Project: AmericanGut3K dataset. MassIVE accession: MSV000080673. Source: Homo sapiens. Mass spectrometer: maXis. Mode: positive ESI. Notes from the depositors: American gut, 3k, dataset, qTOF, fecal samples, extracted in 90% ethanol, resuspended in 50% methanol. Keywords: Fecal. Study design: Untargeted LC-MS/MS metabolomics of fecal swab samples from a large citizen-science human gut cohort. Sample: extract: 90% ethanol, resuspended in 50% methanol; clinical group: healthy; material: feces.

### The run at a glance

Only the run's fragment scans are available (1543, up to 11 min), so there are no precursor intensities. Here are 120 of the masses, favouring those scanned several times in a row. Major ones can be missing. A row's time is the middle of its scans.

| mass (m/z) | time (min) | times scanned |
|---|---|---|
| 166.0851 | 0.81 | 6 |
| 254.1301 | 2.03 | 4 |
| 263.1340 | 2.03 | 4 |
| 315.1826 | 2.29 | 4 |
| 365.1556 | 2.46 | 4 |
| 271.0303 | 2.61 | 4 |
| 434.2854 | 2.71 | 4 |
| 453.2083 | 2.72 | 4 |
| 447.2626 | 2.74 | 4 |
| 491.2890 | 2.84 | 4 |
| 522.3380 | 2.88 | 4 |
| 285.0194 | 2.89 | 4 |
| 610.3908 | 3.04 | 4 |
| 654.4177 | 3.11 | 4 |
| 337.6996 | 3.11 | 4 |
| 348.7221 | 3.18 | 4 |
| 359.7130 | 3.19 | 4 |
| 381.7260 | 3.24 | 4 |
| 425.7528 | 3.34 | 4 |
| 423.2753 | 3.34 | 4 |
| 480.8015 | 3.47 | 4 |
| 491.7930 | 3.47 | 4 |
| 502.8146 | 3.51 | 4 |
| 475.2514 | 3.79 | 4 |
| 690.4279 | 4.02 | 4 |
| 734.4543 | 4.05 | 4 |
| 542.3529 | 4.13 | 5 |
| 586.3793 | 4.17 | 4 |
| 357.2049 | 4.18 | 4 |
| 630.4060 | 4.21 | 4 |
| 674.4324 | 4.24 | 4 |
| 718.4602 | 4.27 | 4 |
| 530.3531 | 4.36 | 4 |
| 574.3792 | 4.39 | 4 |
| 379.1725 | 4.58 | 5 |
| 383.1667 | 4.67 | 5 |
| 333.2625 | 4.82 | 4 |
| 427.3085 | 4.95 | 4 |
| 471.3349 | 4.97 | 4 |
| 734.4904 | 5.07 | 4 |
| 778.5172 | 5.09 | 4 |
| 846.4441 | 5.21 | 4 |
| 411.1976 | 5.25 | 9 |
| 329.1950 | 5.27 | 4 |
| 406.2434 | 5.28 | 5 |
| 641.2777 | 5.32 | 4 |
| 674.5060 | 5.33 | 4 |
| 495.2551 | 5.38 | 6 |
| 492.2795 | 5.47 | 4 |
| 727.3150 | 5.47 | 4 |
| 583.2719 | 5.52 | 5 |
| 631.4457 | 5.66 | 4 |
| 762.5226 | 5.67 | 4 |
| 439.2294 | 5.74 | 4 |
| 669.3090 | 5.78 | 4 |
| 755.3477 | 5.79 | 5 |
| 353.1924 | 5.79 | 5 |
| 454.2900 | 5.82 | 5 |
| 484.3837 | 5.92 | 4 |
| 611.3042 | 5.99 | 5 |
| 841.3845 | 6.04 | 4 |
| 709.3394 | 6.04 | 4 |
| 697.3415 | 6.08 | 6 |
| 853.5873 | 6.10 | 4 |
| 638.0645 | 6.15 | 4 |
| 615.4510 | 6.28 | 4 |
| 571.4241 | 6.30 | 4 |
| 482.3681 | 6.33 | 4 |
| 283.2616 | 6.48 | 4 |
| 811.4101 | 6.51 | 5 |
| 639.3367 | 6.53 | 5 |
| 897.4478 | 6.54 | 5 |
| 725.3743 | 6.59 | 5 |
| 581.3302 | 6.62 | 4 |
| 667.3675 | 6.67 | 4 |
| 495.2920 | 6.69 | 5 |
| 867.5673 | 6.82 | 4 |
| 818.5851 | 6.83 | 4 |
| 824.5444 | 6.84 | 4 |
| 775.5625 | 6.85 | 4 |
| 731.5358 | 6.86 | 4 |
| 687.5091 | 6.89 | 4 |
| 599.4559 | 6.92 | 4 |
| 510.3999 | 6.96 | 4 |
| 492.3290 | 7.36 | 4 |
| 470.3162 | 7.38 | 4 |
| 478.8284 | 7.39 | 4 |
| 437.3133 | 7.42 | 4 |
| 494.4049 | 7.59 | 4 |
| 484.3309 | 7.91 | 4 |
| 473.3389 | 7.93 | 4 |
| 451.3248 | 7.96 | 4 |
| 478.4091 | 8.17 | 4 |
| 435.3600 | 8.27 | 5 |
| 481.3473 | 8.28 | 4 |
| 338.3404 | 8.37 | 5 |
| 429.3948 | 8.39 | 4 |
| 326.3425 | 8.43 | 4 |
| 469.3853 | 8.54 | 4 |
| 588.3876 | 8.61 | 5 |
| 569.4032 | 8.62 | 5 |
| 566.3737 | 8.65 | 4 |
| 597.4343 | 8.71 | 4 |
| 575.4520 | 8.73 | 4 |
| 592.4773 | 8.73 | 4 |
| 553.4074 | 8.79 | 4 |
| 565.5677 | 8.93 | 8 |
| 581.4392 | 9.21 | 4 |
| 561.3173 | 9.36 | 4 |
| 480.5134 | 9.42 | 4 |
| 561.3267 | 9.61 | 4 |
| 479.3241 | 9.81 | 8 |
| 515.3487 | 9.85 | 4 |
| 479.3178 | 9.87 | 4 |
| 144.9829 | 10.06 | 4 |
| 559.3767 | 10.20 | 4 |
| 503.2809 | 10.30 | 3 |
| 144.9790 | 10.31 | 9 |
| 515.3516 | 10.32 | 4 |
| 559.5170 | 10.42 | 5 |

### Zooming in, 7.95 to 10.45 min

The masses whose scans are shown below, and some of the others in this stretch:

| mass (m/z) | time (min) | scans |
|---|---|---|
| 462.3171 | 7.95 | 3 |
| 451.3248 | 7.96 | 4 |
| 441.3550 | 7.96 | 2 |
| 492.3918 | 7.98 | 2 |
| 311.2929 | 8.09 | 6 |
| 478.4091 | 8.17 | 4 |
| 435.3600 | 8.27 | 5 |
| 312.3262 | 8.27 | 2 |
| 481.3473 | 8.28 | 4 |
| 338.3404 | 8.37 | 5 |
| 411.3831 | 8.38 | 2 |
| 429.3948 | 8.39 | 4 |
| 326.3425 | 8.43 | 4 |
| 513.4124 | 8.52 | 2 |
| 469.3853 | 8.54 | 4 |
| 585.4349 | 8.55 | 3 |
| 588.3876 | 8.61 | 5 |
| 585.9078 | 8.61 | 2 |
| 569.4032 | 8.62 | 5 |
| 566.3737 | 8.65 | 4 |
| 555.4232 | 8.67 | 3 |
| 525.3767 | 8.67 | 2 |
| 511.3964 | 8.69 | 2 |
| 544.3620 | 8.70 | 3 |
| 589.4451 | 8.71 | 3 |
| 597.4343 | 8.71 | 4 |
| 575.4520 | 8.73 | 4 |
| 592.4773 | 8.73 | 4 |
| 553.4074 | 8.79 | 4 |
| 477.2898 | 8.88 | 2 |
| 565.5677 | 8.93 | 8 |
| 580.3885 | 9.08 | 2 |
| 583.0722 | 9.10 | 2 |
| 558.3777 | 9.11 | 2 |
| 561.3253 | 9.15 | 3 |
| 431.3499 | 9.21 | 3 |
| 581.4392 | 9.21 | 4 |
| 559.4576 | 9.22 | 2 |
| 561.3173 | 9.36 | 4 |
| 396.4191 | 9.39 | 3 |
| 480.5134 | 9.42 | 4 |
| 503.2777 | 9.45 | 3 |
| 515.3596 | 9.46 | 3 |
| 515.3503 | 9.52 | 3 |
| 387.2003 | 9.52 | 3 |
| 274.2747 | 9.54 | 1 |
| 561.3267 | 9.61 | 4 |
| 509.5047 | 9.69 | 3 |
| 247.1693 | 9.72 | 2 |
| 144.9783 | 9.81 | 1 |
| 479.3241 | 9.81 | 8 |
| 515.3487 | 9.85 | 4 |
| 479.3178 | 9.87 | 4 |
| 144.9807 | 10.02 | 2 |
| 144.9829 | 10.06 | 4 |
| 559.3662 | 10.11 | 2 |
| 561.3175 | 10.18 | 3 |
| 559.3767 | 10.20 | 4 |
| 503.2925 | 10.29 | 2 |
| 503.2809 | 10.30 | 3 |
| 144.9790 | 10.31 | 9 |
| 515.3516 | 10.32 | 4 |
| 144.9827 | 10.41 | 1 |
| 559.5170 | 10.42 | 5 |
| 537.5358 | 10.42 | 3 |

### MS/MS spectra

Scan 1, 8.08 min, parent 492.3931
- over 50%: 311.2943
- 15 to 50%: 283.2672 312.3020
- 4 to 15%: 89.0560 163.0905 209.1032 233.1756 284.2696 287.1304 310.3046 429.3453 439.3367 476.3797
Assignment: Likely formula C26H50O7 ([M+NH4]+, ion C26H54NO7+).
Ranked candidates for C26H50O7 [M+NH4]+:
2-[2-[2-(2-octadecanoyloxyethoxy)ethoxy]ethoxy]acetic acid, CCCCCCCCCCCCCCCCCC(=O)OCCOCCOCCOCC(=O)O (0.45)
CCCCCCCCCCCCCCCCCC(=O)OCCOCC(O)C1OCC(O)C1O (in silico) (0.03)
other (0.52)
Peaks:
311.2943 = C20H39O2+
233.1756 = C12H25O4+

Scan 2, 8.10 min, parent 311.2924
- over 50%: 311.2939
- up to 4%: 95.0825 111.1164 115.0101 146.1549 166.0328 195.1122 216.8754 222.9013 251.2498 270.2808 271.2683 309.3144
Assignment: Tentative composition C20H39O2+. A better scan would help confirm this.

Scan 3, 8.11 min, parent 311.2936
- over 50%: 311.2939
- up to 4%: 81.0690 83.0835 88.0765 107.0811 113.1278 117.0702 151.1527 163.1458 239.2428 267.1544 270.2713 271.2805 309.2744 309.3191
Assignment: Ion formula C20H39O2+; adduct and structure open. A better scan would help confirm this.

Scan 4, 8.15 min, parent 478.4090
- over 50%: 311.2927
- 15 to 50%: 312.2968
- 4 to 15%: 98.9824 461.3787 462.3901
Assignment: Ion formula C26H56NO6+; adduct and structure open. Some main peaks are unassigned, so the spectrum may be mixed.

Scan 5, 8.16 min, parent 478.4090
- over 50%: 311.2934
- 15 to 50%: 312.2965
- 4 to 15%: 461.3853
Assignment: Ion formula C26H56NO6+; adduct and structure open. Some main peaks are unassigned, so the spectrum may be mixed.

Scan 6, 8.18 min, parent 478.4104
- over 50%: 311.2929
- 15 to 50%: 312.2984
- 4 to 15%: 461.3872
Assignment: Ion formula C26H56NO6+; adduct and structure open. Some main peaks are unassigned, so the spectrum may be mixed.

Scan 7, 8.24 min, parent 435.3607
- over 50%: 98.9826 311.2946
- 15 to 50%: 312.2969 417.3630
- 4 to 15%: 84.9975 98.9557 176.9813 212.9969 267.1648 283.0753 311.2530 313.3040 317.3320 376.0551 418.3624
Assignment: Ion formula C24H52O4P+; adduct and structure open. A better scan would help confirm this.

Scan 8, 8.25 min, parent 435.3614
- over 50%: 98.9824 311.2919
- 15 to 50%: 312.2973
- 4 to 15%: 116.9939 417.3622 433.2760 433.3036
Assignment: Tentative composition C24H52O4P+. A better scan would help confirm this. Some main peaks are unassigned, so the spectrum may be mixed.

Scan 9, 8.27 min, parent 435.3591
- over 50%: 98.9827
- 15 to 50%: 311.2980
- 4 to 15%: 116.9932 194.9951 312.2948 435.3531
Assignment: Ion formula C24H52O4P+; adduct and structure open. A better scan would help confirm this. Some main peaks are unassigned, so the spectrum may be mixed.

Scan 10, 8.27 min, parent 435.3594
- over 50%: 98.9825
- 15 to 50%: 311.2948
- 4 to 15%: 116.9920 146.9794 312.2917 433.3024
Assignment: Ion formula C24H52O4P+; adduct and structure open. A better scan would help confirm this. Some main peaks are unassigned, so the spectrum may be mixed.

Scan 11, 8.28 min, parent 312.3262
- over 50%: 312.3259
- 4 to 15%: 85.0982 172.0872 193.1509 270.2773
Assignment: Likely formula C20H41NO ([M+H]+, ion C20H42NO+).

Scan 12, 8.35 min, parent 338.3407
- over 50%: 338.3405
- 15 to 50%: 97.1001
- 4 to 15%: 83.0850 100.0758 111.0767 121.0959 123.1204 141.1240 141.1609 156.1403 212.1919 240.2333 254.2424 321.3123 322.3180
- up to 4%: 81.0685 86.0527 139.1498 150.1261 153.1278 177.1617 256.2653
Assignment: Tentative composition C22H44NO+. A better scan would help confirm this.

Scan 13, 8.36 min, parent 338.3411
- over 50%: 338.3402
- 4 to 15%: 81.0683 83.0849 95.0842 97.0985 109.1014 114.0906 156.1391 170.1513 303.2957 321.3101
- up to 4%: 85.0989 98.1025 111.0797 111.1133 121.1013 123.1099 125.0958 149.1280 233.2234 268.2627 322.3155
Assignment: Ion formula C22H44NO+; adduct and structure open. A better scan would help confirm this.

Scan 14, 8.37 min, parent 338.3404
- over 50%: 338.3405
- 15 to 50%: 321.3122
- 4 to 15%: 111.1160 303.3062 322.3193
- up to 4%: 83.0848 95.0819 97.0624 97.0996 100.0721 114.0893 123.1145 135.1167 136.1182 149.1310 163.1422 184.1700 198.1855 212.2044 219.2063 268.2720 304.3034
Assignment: Ion formula C22H44NO+; adduct and structure open. A better scan would help confirm this.

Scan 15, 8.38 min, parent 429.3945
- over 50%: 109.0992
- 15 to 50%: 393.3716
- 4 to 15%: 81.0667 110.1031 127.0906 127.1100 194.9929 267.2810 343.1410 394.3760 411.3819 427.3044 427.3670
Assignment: Ion formula C26H53O4+; adduct and structure open. A better scan would help confirm this. Some main peaks are unassigned, so the spectrum may be mixed.

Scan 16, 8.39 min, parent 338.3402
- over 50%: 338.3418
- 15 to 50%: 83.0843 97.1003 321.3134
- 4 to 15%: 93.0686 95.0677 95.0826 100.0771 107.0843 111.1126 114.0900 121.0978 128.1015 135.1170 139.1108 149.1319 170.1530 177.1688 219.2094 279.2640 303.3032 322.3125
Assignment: Likely the lipid FA 22:1 amide (C22H43NO, [M+H]+).

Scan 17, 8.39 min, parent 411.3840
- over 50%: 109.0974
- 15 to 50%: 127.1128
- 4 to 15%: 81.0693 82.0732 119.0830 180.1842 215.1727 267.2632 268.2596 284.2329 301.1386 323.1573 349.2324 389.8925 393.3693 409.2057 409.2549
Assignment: Ion formula C26H51O3+; adduct and structure open. A better scan would help confirm this.

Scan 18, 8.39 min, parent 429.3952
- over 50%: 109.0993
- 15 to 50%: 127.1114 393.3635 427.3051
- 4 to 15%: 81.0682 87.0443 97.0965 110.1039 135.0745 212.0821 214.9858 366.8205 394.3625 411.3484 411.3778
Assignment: Ion formula C26H53O4+; adduct and structure open. A better scan would help confirm this. Some main peaks are unassigned, so the spectrum may be mixed.

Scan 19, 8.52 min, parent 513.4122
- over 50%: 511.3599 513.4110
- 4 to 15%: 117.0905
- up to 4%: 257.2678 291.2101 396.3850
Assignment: Tentative composition C28H58NaO6+. Another ion of the same compound would help confirm this.

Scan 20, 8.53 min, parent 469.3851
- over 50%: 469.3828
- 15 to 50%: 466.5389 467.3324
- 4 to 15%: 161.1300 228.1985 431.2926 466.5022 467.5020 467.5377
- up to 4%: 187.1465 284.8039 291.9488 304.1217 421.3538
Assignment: Tentative composition C26H54NaO5+. Another ion of the same compound would help confirm this.

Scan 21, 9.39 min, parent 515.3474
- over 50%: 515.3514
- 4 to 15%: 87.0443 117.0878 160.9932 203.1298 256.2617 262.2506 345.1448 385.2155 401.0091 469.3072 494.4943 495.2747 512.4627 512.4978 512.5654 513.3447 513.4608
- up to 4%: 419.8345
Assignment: Tentative composition C28H52O6P+. A better scan would help confirm this.

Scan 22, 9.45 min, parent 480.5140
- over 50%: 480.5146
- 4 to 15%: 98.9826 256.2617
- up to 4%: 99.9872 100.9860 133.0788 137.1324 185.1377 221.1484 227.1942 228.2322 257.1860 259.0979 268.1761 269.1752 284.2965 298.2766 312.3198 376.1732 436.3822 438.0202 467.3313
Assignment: Tentative composition C32H66NO+.

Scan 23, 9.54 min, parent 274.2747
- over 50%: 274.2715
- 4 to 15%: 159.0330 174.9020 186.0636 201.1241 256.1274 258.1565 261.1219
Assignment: Tentative composition C16H36NO2+.

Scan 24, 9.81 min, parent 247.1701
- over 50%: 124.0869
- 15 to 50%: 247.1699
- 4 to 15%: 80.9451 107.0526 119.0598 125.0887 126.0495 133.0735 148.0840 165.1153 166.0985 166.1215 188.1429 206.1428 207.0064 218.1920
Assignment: Tentative composition C16H23O2+. A better scan would help confirm this.

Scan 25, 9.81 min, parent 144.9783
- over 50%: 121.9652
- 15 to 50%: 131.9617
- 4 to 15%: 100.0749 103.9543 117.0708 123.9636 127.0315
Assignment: Reads as inorganic or metal-containing ion.

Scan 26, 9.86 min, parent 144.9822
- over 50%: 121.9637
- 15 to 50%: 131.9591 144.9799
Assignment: Tentative composition C2H7ClO3P+. A better scan would help confirm this. Some main peaks are unassigned, so the spectrum may be mixed.

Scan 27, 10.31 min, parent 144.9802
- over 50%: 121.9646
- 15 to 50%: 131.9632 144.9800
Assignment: Reads as inorganic or metal-containing ion.

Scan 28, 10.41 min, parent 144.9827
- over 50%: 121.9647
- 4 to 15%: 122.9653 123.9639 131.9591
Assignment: Reads as inorganic or metal-containing ion.

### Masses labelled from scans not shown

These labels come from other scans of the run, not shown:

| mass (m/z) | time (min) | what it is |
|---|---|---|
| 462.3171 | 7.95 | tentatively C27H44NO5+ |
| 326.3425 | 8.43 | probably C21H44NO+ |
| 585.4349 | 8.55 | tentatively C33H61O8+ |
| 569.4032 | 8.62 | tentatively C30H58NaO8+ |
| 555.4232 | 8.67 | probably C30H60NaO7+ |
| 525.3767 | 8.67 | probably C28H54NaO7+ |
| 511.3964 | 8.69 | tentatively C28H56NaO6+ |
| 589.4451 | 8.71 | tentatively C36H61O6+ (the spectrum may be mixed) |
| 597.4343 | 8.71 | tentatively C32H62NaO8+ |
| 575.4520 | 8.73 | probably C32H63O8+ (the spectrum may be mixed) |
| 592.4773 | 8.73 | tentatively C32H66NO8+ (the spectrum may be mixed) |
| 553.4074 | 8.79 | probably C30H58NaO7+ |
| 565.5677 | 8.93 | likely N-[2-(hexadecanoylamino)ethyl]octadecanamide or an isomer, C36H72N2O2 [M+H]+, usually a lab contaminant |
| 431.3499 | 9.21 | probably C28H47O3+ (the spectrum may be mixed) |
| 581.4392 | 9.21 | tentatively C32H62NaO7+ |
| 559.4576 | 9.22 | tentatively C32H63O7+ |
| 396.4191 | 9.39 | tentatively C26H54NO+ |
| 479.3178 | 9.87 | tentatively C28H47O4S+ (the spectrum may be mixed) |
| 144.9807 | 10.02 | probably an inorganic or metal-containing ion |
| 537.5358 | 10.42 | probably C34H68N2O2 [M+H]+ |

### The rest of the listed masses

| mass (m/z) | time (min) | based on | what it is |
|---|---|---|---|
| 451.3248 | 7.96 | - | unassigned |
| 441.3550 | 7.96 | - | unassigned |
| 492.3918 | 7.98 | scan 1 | probably C26H50O7 [M+NH4]+ |
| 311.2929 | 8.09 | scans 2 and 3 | tentatively C20H39O2+ |
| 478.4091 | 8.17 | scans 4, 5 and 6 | probably C26H56NO6+ (the spectrum may be mixed) |
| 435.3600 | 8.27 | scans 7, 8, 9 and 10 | probably C24H52O4P+ |
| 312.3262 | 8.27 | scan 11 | probably C20H41NO [M+H]+ |
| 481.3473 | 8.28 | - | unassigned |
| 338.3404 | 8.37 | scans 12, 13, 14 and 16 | likely FA 22:1 amide, C22H43NO [M+H]+, usually a lab contaminant |
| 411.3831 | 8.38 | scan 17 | probably C26H51O3+ |
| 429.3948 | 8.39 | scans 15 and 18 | probably C26H53O4+ (the spectrum may be mixed) |
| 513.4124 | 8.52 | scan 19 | tentatively C28H58NaO6+ |
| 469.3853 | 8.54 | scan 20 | tentatively C26H54NaO5+ |
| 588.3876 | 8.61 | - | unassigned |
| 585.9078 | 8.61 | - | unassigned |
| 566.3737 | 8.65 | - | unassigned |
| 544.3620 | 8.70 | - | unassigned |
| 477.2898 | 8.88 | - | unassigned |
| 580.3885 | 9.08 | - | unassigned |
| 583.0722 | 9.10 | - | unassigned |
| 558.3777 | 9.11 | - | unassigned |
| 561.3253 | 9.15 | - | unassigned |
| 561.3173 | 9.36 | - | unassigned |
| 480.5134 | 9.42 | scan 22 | tentatively C32H66NO+ |
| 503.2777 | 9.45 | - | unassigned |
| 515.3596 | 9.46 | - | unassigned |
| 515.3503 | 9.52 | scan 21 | tentatively C28H52O6P+ |
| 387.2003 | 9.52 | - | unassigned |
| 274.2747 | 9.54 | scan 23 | tentatively C16H36NO2+ |
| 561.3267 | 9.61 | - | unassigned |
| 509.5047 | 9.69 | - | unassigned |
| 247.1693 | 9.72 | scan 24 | tentatively C16H23O2+ |
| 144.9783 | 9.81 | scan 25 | probably an inorganic or metal-containing ion |
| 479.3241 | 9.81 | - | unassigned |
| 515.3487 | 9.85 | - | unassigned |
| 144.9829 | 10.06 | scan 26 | tentatively C2H7ClO3P+ (the spectrum may be mixed) |
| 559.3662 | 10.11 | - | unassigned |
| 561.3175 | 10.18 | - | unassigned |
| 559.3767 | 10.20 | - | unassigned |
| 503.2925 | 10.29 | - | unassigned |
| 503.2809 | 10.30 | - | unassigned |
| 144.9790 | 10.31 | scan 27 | probably an inorganic or metal-containing ion |
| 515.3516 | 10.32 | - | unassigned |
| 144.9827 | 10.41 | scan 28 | probably an inorganic or metal-containing ion |
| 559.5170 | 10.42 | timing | probably [M+Na]+ of the molecule that gives 537.5358 (C34H68N2O2) |

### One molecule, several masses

- At 10.42 min, 2 masses probably come from one molecule, C34H68N2O2: 537.5358 [M+H]+ and 559.5170 [M+Na]+.